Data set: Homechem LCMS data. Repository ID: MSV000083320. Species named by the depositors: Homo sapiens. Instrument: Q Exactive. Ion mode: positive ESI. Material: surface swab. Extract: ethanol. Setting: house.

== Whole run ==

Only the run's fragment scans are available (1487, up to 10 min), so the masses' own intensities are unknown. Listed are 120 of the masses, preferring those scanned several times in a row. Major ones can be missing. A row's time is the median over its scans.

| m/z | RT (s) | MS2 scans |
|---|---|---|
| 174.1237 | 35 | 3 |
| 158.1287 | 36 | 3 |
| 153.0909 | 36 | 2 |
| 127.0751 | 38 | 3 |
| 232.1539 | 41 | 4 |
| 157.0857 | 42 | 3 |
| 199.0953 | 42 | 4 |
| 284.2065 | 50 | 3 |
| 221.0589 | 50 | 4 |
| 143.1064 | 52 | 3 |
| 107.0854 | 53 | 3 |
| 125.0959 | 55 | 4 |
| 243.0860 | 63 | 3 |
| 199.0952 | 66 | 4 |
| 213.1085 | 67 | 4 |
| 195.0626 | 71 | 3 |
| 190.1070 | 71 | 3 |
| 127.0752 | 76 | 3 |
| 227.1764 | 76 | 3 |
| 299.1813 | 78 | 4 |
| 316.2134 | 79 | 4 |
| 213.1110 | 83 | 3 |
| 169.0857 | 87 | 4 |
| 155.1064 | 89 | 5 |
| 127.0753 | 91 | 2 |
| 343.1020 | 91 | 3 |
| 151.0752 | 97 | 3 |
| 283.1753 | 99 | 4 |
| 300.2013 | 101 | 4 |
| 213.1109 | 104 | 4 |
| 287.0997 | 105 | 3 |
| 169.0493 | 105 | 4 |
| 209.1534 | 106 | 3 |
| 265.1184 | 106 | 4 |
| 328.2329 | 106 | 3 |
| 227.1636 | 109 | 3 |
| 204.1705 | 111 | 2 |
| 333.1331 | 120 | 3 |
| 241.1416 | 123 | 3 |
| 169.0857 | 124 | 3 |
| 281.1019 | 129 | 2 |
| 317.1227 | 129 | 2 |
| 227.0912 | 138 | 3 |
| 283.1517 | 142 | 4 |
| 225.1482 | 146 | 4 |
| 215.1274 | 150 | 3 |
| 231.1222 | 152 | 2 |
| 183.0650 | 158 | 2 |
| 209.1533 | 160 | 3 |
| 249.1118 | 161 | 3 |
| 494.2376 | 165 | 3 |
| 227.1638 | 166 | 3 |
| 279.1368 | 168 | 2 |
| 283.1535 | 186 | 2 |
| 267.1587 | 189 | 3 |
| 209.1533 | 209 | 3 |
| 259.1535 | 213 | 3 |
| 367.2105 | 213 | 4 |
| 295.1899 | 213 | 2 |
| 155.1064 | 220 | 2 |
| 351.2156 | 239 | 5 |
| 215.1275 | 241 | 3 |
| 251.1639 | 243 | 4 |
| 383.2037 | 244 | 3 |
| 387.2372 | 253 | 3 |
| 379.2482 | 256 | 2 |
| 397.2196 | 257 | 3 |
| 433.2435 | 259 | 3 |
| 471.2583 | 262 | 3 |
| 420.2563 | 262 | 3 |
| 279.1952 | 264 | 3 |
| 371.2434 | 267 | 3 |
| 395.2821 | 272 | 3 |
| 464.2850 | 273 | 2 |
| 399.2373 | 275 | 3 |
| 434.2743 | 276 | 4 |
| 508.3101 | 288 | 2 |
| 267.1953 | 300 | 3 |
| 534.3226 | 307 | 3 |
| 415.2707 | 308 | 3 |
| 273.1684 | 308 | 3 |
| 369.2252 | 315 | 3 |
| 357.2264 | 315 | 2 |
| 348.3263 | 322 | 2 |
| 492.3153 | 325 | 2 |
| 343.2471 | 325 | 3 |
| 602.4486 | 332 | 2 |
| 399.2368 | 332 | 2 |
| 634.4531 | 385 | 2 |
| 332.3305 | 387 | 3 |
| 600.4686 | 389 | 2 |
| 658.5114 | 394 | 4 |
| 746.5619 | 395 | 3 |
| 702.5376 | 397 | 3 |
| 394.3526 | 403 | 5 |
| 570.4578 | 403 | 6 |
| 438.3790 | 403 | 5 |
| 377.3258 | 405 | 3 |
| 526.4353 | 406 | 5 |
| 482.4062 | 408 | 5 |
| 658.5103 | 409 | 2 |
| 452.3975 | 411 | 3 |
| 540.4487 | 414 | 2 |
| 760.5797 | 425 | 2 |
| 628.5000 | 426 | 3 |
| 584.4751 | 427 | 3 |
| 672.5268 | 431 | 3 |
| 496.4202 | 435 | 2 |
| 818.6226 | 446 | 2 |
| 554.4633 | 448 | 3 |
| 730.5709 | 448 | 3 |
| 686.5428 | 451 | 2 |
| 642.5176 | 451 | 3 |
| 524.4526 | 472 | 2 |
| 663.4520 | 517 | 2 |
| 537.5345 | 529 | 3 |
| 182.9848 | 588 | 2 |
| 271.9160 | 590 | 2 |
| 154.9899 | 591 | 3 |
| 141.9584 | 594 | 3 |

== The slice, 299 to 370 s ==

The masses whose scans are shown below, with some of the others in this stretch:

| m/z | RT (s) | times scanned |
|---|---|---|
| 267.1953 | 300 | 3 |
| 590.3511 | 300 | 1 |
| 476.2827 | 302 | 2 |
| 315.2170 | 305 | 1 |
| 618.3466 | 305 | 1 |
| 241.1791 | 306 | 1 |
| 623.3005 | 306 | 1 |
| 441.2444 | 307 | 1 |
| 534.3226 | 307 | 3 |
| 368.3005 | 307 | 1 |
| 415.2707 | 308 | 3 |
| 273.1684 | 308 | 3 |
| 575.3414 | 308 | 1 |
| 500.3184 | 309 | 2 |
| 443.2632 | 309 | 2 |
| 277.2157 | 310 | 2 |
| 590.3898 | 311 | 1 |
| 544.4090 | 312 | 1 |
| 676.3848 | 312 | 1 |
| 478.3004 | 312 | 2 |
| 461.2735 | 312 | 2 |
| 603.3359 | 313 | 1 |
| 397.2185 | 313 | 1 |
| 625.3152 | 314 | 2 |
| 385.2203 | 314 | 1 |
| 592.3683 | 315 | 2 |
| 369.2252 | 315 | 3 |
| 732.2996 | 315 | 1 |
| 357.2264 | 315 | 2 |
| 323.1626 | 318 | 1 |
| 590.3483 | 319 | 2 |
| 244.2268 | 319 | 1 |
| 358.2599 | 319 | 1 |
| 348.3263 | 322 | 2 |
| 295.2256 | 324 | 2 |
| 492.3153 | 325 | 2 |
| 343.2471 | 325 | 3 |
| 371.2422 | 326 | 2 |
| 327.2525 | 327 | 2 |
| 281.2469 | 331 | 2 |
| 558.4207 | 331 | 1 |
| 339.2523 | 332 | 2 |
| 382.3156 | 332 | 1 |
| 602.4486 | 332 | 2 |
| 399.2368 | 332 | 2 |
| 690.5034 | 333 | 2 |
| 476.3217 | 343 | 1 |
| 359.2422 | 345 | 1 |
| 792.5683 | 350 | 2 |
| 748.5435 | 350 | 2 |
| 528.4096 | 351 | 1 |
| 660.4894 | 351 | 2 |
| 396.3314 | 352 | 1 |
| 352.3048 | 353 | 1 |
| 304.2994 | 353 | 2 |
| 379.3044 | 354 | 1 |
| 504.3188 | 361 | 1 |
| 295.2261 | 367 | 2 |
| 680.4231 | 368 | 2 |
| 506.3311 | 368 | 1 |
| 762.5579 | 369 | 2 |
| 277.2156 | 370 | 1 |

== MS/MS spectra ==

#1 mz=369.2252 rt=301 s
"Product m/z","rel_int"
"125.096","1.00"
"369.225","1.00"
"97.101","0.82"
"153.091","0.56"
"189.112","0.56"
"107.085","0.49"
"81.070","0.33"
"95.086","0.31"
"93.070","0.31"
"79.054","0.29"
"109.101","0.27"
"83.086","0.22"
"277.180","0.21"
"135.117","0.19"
The ion is C20H33O6+.
Peaks: m/z 79.054 C6H7+ | m/z 81.070 C6H9+ | m/z 83.086 C6H11+ | m/z 93.070 C7H9+ | m/z 95.086 C7H11+ | m/z 97.101 C7H13+ | m/z 107.085 C8H11+ | m/z 109.101 C8H13+ | m/z 125.096 C8H13O+ | m/z 135.117 C10H15+ | m/z 153.091 C9H13O2+ | m/z 189.112 C9H17O4+ | m/z 277.180 C17H25O3+ loss of C3H8O3 | m/z 369.225 C20H33O6+ precursor

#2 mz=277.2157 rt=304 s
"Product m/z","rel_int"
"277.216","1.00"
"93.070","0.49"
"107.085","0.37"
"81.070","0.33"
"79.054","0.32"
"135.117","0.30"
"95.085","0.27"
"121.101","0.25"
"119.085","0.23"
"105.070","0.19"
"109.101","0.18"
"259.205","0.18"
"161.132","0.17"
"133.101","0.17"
The ion is C18H29O2+.
Peaks: m/z 79.054 C6H7+ | m/z 81.070 C6H9+ | m/z 93.070 C7H9+ | m/z 95.085 C7H11+ | m/z 105.070 C8H9+ | m/z 107.085 C8H11+ | m/z 109.101 C8H13+ | m/z 119.085 C9H11+ | m/z 121.101 C9H13+ | m/z 133.101 C10H13+ | m/z 135.117 C10H15+ | m/z 161.132 C12H17+ | m/z 259.205 C18H27O+ loss of H2O | m/z 277.216 C18H29O2+ precursor

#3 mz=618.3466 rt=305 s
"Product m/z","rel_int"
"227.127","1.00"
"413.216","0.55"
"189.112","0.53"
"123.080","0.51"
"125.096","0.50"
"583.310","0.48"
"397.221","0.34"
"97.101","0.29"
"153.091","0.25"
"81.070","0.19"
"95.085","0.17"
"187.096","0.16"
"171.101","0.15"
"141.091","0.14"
Tentative composition C30H52NO12+. Another ion of the same compound would help confirm this.
Peaks: m/z 81.070 C6H9+ | m/z 95.085 C7H11+ | m/z 97.101 C7H13+ | m/z 123.080 C8H11O+ | m/z 125.096 C8H13O+ | m/z 141.091 C8H13O2+ | m/z 153.091 C9H13O2+ | m/z 171.101 C9H15O3+ | m/z 187.096 C9H15O4+ | m/z 189.112 C9H17O4+ | m/z 227.127 C12H19O4+ | m/z 397.221 C21H33O7+ | m/z 413.216 C21H33O8+ | m/z 583.310 C30H47O11+ loss of H2O + NH3

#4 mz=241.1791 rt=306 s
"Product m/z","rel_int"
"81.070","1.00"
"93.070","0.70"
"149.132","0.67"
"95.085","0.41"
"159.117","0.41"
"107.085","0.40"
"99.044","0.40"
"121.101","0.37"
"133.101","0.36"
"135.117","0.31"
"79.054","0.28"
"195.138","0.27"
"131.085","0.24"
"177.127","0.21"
A weak lead: FA 12:2;O ethyl ester, C14H24O3, [M+H]+.
Peaks: m/z 79.054 C6H7+ | m/z 81.070 C6H9+ | m/z 93.070 C7H9+ | m/z 95.085 C7H11+ | m/z 99.044 C5H7O2+ | m/z 107.085 C8H11+ | m/z 121.101 C9H13+ | m/z 131.085 C10H11+ | m/z 135.117 C10H15+ | m/z 149.132 C11H17+ loss of C3H8O3 | m/z 159.117 C12H15+ | m/z 177.127 C12H17O+ | m/z 195.138 C12H19O2+ loss of C2H6O

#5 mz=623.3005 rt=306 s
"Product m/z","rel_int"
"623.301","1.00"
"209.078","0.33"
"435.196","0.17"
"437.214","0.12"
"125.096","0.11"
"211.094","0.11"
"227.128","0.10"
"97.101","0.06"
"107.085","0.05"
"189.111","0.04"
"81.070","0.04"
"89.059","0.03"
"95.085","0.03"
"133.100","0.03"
C30H48NaO12+; most likely C30H48O12 as [M+Na]+. No structure assigned. This scan alone may not settle the call.
Peaks: m/z 81.070 C6H9+ | m/z 89.059 C4H9O2+ | m/z 95.085 C7H11+ | m/z 97.101 C7H13+ | m/z 107.085 C8H11+ | m/z 125.096 C8H13O+ | m/z 133.100 C10H13+ | m/z 189.111 C9H17O4+ | m/z 209.078 C9H14NaO4+ | m/z 211.094 C9H16NaO4+ | m/z 227.128 C12H19O4+ | m/z 437.214 C21H34NaO8+ | m/z 623.301 C30H48NaO12+ precursor

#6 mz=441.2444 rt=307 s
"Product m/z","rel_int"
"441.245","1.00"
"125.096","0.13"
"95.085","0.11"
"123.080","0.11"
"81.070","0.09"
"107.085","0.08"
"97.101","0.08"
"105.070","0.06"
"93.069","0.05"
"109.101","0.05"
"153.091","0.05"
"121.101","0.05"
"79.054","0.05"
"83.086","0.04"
Tentative composition C21H38NaO8+.
Peaks: m/z 79.054 C6H7+ | m/z 81.070 C6H9+ | m/z 83.086 C6H11+ | m/z 93.069 C7H9+ | m/z 95.085 C7H11+ | m/z 97.101 C7H13+ | m/z 105.070 C8H9+ | m/z 107.085 C8H11+ | m/z 109.101 C8H13+ | m/z 121.101 C9H13+ | m/z 123.080 C8H11O+ | m/z 125.096 C8H13O+ | m/z 153.091 C9H13O2+ | m/z 441.245 C21H38NaO8+ precursor

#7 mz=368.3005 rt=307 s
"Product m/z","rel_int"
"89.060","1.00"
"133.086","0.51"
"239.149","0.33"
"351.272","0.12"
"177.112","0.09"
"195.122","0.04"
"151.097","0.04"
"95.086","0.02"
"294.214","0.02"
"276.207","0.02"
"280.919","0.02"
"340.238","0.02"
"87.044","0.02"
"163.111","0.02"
Likely 3,6,9,12,15-Pentaoxatricosan-1-ol, CCCCCCCCOCCOCCOCCOCCOCCO (C18H38O6, [M+NH4]+). Likely class: Organooxygen compounds.
Chance of each structure for C18H38O6 [M+NH4]+: 3,6,9,12,15-Pentaoxatricosan-1-ol, CCCCCCCCOCCOCCOCCOCCOCCO: 71% | something else: 29%
Peaks: m/z 89.060 C4H9O2+ | m/z 133.086 C6H13O3+ | m/z 177.112 C8H17O4+ | m/z 195.122 C8H19O5+ | m/z 239.149 C10H23O6+

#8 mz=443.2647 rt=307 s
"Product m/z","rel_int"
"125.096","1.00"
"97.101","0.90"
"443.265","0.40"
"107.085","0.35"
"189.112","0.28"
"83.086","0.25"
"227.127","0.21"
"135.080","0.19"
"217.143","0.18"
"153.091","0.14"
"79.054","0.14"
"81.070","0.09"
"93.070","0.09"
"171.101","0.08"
Tentative composition C23H39O8+.
Peaks: m/z 79.054 C6H7+ | m/z 81.070 C6H9+ | m/z 83.086 C6H11+ | m/z 93.070 C7H9+ | m/z 97.101 C7H13+ | m/z 107.085 C8H11+ | m/z 125.096 C8H13O+ | m/z 135.080 C9H11O+ | m/z 153.091 C9H13O2+ | m/z 171.101 C9H15O3+ | m/z 189.112 C9H17O4+ | m/z 217.143 C11H21O4+ | m/z 227.127 C12H19O4+ | m/z 443.265 C23H39O8+ precursor

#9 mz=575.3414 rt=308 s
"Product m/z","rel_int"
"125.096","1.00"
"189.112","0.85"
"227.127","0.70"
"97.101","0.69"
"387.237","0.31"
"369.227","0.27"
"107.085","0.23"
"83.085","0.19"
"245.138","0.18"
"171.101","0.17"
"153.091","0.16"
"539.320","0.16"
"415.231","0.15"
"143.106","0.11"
Tentative composition C29H51O11+.
Peaks: m/z 83.085 C6H11+ | m/z 97.101 C7H13+ | m/z 107.085 C8H11+ | m/z 125.096 C8H13O+ | m/z 143.106 C8H15O2+ | m/z 153.091 C9H13O2+ | m/z 171.101 C9H15O3+ | m/z 189.112 C9H17O4+ | m/z 227.127 C12H19O4+ | m/z 245.138 C12H21O5+ | m/z 369.227 C20H33O6+ | m/z 387.237 C20H35O7+ | m/z 415.231 C21H35O8+ | m/z 539.320 C29H47O9+ loss of 2 H2O

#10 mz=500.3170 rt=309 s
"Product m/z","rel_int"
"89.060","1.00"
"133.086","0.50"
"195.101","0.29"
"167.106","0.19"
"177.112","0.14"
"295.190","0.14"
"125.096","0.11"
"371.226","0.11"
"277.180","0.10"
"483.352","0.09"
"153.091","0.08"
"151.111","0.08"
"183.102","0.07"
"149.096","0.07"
Fragments with one fitting formula: 153.091 C9H13O2+, 151.111 C10H15O+, 149.096 C10H13O+, 133.086 C6H13O3+, 125.096 C8H13O+, 89.060 C4H9O2+.

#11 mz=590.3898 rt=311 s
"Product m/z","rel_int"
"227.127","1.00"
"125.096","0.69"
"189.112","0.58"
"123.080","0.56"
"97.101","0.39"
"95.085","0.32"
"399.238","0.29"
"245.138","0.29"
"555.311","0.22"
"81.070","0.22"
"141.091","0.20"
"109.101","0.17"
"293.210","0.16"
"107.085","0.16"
Tentative formulas, best first: C30H56NO10+, score 0.66. If C30H56NO10+: assigned product ions: 399.238 C21H35O7+, 293.210 C18H29O3+, 245.138 C12H21O5+, 227.127 C12H19O4+, 189.112 C9H17O4+, 141.091 C8H13O2+, 125.096 C8H13O+, 123.080 C8H11O+, 109.101 C8H13+, 107.085 C8H11+, 97.101 C7H13+, 95.085 C7H11+, 81.070 C6H9+.

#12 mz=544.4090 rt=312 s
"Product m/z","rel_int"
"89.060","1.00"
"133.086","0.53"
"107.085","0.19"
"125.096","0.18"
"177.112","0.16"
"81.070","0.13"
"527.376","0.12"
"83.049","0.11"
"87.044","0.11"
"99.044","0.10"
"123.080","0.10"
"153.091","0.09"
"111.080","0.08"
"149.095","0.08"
Fragments with one fitting formula: 133.086 C6H13O3+, 125.096 C8H13O+, 123.080 C8H11O+, 107.085 C8H11+, 99.044 C5H7O2+, 89.060 C4H9O2+, 87.044 C4H7O2+, 83.049 C5H7O+, 81.070 C6H9+.

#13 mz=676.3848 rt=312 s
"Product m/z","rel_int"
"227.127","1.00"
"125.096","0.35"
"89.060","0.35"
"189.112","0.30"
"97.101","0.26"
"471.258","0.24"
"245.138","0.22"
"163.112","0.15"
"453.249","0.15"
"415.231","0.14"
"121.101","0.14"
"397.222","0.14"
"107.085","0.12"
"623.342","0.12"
Tentative formulas, best first: C40H54NO8+, score 0.20. Fragments with one fitting formula: 163.112 C11H15O+, 125.096 C8H13O+, 121.101 C9H13+, 107.085 C8H11+, 97.101 C7H13+, 89.060 C4H9O2+.

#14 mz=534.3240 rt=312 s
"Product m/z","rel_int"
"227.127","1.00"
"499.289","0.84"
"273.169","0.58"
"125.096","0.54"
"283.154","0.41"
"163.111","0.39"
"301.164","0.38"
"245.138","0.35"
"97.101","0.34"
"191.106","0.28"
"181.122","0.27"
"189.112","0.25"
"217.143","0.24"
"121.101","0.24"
Fragments with one fitting formula: 163.111 C11H15O+, 125.096 C8H13O+, 121.101 C9H13+, 97.101 C7H13+.

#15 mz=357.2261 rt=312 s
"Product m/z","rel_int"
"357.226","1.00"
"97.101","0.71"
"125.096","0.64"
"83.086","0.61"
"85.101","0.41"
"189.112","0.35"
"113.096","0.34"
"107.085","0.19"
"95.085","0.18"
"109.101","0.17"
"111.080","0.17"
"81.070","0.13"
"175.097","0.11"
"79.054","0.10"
C19H33O6+; most likely C19H32O6 as [M+H]+. No structure assigned. This scan alone may not settle the call.
Peaks: m/z 79.054 C6H7+ | m/z 81.070 C6H9+ | m/z 83.086 C6H11+ | m/z 85.101 C6H13+ | m/z 95.085 C7H11+ | m/z 97.101 C7H13+ | m/z 107.085 C8H11+ | m/z 109.101 C8H13+ | m/z 111.080 C7H11O+ | m/z 113.096 C7H13O+ | m/z 125.096 C8H13O+ | m/z 175.097 C8H15O4+ | m/z 189.112 C9H17O4+ | m/z 357.226 C19H33O6+ precursor

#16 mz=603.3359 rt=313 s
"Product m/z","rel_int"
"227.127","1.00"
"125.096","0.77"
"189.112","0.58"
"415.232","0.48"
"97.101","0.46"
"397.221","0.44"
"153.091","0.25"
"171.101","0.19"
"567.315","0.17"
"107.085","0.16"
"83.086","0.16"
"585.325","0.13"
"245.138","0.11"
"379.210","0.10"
Tentative composition C30H51O12+.
Peaks: m/z 83.086 C6H11+ | m/z 97.101 C7H13+ | m/z 107.085 C8H11+ | m/z 125.096 C8H13O+ | m/z 153.091 C9H13O2+ | m/z 171.101 C9H15O3+ | m/z 189.112 C9H17O4+ | m/z 227.127 C12H19O4+ | m/z 245.138 C12H21O5+ | m/z 379.210 C21H31O6+ | m/z 397.221 C21H33O7+ | m/z 415.232 C21H35O8+ | m/z 567.315 C30H47O10+ loss of 2 H2O | m/z 585.325 C30H49O11+ loss of H2O

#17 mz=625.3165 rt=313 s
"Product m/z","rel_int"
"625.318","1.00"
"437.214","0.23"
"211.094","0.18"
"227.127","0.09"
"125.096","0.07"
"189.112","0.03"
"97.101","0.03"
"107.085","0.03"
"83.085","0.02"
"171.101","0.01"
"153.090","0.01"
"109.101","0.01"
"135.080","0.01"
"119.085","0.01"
Tentative composition C30H50NaO12+.
Peaks: m/z 83.085 C6H11+ | m/z 97.101 C7H13+ | m/z 107.085 C8H11+ | m/z 109.101 C8H13+ | m/z 125.096 C8H13O+ | m/z 135.080 C9H11O+ | m/z 153.090 C9H13O2+ | m/z 171.101 C9H15O3+ | m/z 189.112 C9H17O4+ | m/z 211.094 C9H16NaO4+ | m/z 227.127 C12H19O4+ | m/z 437.214 C21H34NaO8+ | m/z 625.318 C30H50NaO12+ precursor

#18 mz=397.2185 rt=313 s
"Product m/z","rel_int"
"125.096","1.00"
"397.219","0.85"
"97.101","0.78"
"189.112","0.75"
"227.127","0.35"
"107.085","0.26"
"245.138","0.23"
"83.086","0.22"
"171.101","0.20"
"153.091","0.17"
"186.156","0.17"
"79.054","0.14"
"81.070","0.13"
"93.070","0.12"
Tentative formulas, best first: C19H34NaO7+, score 0.19. Fragments with one fitting formula: 171.101 C9H15O3+, 153.091 C9H13O2+, 125.096 C8H13O+, 107.085 C8H11+, 97.101 C7H13+, 93.070 C7H9+, 83.086 C6H11+, 81.070 C6H9+, 79.054 C6H7+.

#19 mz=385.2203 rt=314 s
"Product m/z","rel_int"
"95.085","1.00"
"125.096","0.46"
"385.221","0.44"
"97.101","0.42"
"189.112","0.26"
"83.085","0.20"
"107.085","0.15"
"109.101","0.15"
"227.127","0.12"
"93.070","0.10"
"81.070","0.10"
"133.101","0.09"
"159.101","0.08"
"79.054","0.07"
Tentative formulas, best first: C20H33O7+, score 0.41. Fragments with one fitting formula: 159.101 C8H15O3+, 133.101 C10H13+, 125.096 C8H13O+, 109.101 C8H13+, 107.085 C8H11+, 97.101 C7H13+, 95.085 C7H11+, 93.070 C7H9+, 83.085 C6H11+, 81.070 C6H9+, 79.054 C6H7+.

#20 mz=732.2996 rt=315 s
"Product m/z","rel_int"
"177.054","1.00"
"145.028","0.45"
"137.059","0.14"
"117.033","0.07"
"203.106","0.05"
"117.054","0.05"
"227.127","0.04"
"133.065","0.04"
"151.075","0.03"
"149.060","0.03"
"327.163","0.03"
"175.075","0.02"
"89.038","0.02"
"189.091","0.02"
[M+NH4]+ of C40H42O12; best candidate, uncertain: COc1cc(C=CC(=O)OCC(Cc2ccc(O)c(OC)c2)C(COC(=O)C=Cc2ccc(O)c(OC)c2)Cc2ccc(O)c(OC)c2)ccc1O. Likely class: Dibenzylbutane lignans.
Chance of each structure for C40H42O12 [M+NH4]+: COc1cc(C=CC(=O)OCC(Cc2ccc(O)c(OC)c2)C(COC(=O)C=Cc2ccc(O)c(OC)c2)Cc2ccc(O)c(OC)c2)ccc1O: 64% | COc1ccc(C=CC(=O)OCC(Cc2ccc(O)c(OC)c2)C(COC(=O)C=Cc2ccc(O)c(OC)c2)Cc2ccc(O)c(OC)c2)cc1O: 7% | something else: 29%
Peaks: m/z 117.033 C8H5O+ | m/z 117.054 C5H9O3+ | m/z 137.059 C8H9O2+ | m/z 145.028 C9H5O2+ | m/z 177.054 C10H9O3+ | m/z 203.106 C13H15O2+

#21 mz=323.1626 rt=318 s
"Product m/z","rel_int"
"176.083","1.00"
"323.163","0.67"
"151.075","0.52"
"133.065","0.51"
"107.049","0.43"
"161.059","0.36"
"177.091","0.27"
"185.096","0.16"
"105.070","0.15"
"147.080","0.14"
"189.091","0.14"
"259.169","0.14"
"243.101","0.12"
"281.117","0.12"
Tentative formulas, best first: C21H23O3+, score 0.49. Fragments with one fitting formula: 107.049 C7H7O+, 105.070 C8H9+.

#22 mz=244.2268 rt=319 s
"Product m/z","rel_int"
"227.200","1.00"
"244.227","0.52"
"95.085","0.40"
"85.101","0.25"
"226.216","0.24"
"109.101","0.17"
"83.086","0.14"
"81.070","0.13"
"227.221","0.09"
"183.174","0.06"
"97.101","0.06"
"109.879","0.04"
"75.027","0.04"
[M+H]+ of C14H29NO2; a weak lead is N-lauroylethanolamine, CCCCCCCCCCCC(=O)NCCO or something close to it. Likely class: Organonitrogen compounds.
Peaks: m/z 81.070 C6H9+ | m/z 83.086 C6H11+ | m/z 85.101 C6H13+ | m/z 95.085 C7H11+ | m/z 97.101 C7H13+ | m/z 109.101 C8H13+ | m/z 183.174 C12H23O+ loss of C2H7NO | m/z 226.216 C14H28NO+ loss of H2O | m/z 227.200 C14H27O2+ loss of NH3 | m/z 244.227 C14H30NO2+ precursor

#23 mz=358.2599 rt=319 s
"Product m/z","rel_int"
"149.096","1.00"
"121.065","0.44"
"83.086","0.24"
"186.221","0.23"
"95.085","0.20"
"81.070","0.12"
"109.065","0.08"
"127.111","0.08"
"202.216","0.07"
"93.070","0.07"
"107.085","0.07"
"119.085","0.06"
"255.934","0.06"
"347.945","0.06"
Fragments with one fitting formula: 149.096 C10H13O+, 127.111 C8H15O+, 121.065 C8H9O+, 119.085 C9H11+, 109.065 C7H9O+, 107.085 C8H11+, 95.085 C7H11+, 93.070 C7H9+, 83.086 C6H11+, 81.070 C6H9+.

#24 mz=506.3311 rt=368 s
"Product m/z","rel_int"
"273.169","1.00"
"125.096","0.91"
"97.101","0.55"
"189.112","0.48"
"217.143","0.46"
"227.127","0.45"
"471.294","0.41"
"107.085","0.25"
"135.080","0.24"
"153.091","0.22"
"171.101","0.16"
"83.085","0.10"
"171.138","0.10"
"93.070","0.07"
C25H48NO9+; most likely C25H44O9 as [M+NH4]+. No structure assigned. Likely class: Glycerolipids.
Peaks: m/z 83.085 C6H11+ | m/z 93.070 C7H9+ | m/z 97.101 C7H13+ | m/z 107.085 C8H11+ | m/z 125.096 C8H13O+ | m/z 135.080 C9H11O+ | m/z 153.091 C9H13O2+ | m/z 171.101 C9H15O3+ | m/z 171.138 C10H19O2+ | m/z 189.112 C9H17O4+ | m/z 217.143 C11H21O4+ | m/z 227.127 C12H19O4+ | m/z 273.169 C14H25O5+ | m/z 471.294 C25H43O8+ loss of H2O + NH3

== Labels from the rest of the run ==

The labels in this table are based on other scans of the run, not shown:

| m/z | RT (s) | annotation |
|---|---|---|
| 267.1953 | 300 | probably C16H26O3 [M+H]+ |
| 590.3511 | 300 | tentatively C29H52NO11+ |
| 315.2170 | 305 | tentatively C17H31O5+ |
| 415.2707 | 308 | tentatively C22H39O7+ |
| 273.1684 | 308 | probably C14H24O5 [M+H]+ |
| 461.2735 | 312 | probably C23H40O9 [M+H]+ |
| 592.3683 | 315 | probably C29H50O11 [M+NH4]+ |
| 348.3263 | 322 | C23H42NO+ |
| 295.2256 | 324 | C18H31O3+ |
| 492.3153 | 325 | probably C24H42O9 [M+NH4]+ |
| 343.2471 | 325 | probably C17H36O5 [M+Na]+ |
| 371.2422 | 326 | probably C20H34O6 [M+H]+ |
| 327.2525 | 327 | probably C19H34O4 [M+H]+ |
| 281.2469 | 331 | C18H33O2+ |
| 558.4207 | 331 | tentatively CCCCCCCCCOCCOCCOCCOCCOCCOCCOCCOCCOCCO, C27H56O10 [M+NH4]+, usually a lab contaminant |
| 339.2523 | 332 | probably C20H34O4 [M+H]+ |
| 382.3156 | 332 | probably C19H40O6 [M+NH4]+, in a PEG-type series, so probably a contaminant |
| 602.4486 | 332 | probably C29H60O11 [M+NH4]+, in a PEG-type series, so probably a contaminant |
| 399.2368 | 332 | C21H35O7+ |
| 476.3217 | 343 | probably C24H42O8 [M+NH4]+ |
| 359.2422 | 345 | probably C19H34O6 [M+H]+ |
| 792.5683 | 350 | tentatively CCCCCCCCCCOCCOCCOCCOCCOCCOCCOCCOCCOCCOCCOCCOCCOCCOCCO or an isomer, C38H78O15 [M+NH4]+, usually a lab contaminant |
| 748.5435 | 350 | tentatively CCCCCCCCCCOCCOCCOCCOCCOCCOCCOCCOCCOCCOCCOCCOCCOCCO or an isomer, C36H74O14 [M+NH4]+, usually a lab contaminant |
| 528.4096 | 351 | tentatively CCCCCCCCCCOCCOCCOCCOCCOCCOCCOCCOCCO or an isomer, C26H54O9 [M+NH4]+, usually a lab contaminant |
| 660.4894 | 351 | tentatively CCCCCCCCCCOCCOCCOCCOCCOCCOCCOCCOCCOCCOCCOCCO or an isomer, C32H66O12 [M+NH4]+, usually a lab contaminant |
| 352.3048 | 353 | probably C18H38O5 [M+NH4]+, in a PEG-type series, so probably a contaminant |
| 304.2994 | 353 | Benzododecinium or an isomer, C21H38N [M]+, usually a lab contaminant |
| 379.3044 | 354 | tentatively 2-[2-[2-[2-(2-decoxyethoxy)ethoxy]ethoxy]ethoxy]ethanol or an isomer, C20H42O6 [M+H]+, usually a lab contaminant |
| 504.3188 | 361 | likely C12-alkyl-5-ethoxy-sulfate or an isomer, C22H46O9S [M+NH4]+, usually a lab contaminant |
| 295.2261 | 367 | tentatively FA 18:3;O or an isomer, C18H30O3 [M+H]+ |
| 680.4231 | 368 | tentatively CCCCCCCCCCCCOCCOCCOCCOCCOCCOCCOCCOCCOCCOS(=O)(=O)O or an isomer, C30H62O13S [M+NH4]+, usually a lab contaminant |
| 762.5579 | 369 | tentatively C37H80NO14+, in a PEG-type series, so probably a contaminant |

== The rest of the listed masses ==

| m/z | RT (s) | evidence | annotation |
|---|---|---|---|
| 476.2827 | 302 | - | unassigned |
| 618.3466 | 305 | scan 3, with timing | probably [M+NH4]+ of the molecule that gives 623.3005 (C30H48O12) |
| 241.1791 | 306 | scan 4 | tentatively FA 12:2;O ethyl ester, C14H24O3 [M+H]+ |
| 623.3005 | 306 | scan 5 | probably C30H48O12 [M+Na]+ |
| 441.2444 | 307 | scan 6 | tentatively C21H38NaO8+ |
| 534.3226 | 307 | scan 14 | unassigned |
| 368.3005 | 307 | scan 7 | likely 3,6,9,12,15-Pentaoxatricosan-1-ol, C18H38O6 [M+NH4]+, usually a lab contaminant |
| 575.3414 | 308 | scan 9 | tentatively C29H51O11+ |
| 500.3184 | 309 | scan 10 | unassigned |
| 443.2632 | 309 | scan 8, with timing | probably [M+H-H2O]+ of the molecule that gives 461.2735 (C23H40O9) |
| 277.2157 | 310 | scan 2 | C18H29O2+ |
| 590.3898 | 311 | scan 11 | unassigned |
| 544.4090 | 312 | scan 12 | unassigned |
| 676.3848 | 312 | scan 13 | unassigned |
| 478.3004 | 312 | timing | probably [M+NH4]+ of the molecule that gives 461.2735 (C23H40O9) |
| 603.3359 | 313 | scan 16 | tentatively C30H51O12+ |
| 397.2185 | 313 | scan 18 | unassigned |
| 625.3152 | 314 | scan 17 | tentatively C30H50NaO12+ |
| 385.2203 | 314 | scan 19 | unassigned |
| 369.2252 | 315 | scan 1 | C20H33O6+ |
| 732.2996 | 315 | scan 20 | tentatively COc1cc(C=CC(=O)OCC(Cc2ccc(O)c(OC)c2)C(COC(=O)C=Cc2ccc(O)c(OC)c2)Cc2ccc(O)c(OC)c2)ccc1O, C40H42O12 [M+NH4]+ |
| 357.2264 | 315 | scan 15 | probably C19H32O6 [M+H]+ |
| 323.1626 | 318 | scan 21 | unassigned |
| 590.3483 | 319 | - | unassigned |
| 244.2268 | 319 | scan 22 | tentatively N-lauroylethanolamine or an isomer, C14H29NO2 [M+H]+ |
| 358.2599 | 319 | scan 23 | unassigned |
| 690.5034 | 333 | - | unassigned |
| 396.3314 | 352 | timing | probably [M+NH4]+ of the molecule that gives 379.3044 (C20H42O6), usually a lab contaminant |
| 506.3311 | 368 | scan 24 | probably C25H44O9 [M+NH4]+ |
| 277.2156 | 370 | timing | probably [M+H-H2O]+ of the molecule that gives 295.2261 (tentatively FA 18:3;O or an isomer) |

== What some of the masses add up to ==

- At 306 s, 2 masses probably come from one molecule, C30H48O12: 623.3005 [M+Na]+ and 618.3466 [M+NH4]+.
- At 312 s, 3 masses probably come from one molecule, C23H40O9: 461.2735 [M+H]+, 478.3004 [M+NH4]+ and 443.2632 [M+H-H2O]+.
- At 354 s, 2 masses probably come from one molecule, tentatively 2-[2-[2-[2-(2-decoxyethoxy)ethoxy]ethoxy]ethoxy]ethanol or an isomer (C20H42O6), usually a lab contaminant: 379.3044 [M+H]+ and 396.3314 [M+NH4]+.
- At 367 s, 2 masses probably come from one molecule, tentatively FA 18:3;O or an isomer (C18H30O3): 295.2261 [M+H]+ and 277.2156 [M+H-H2O]+.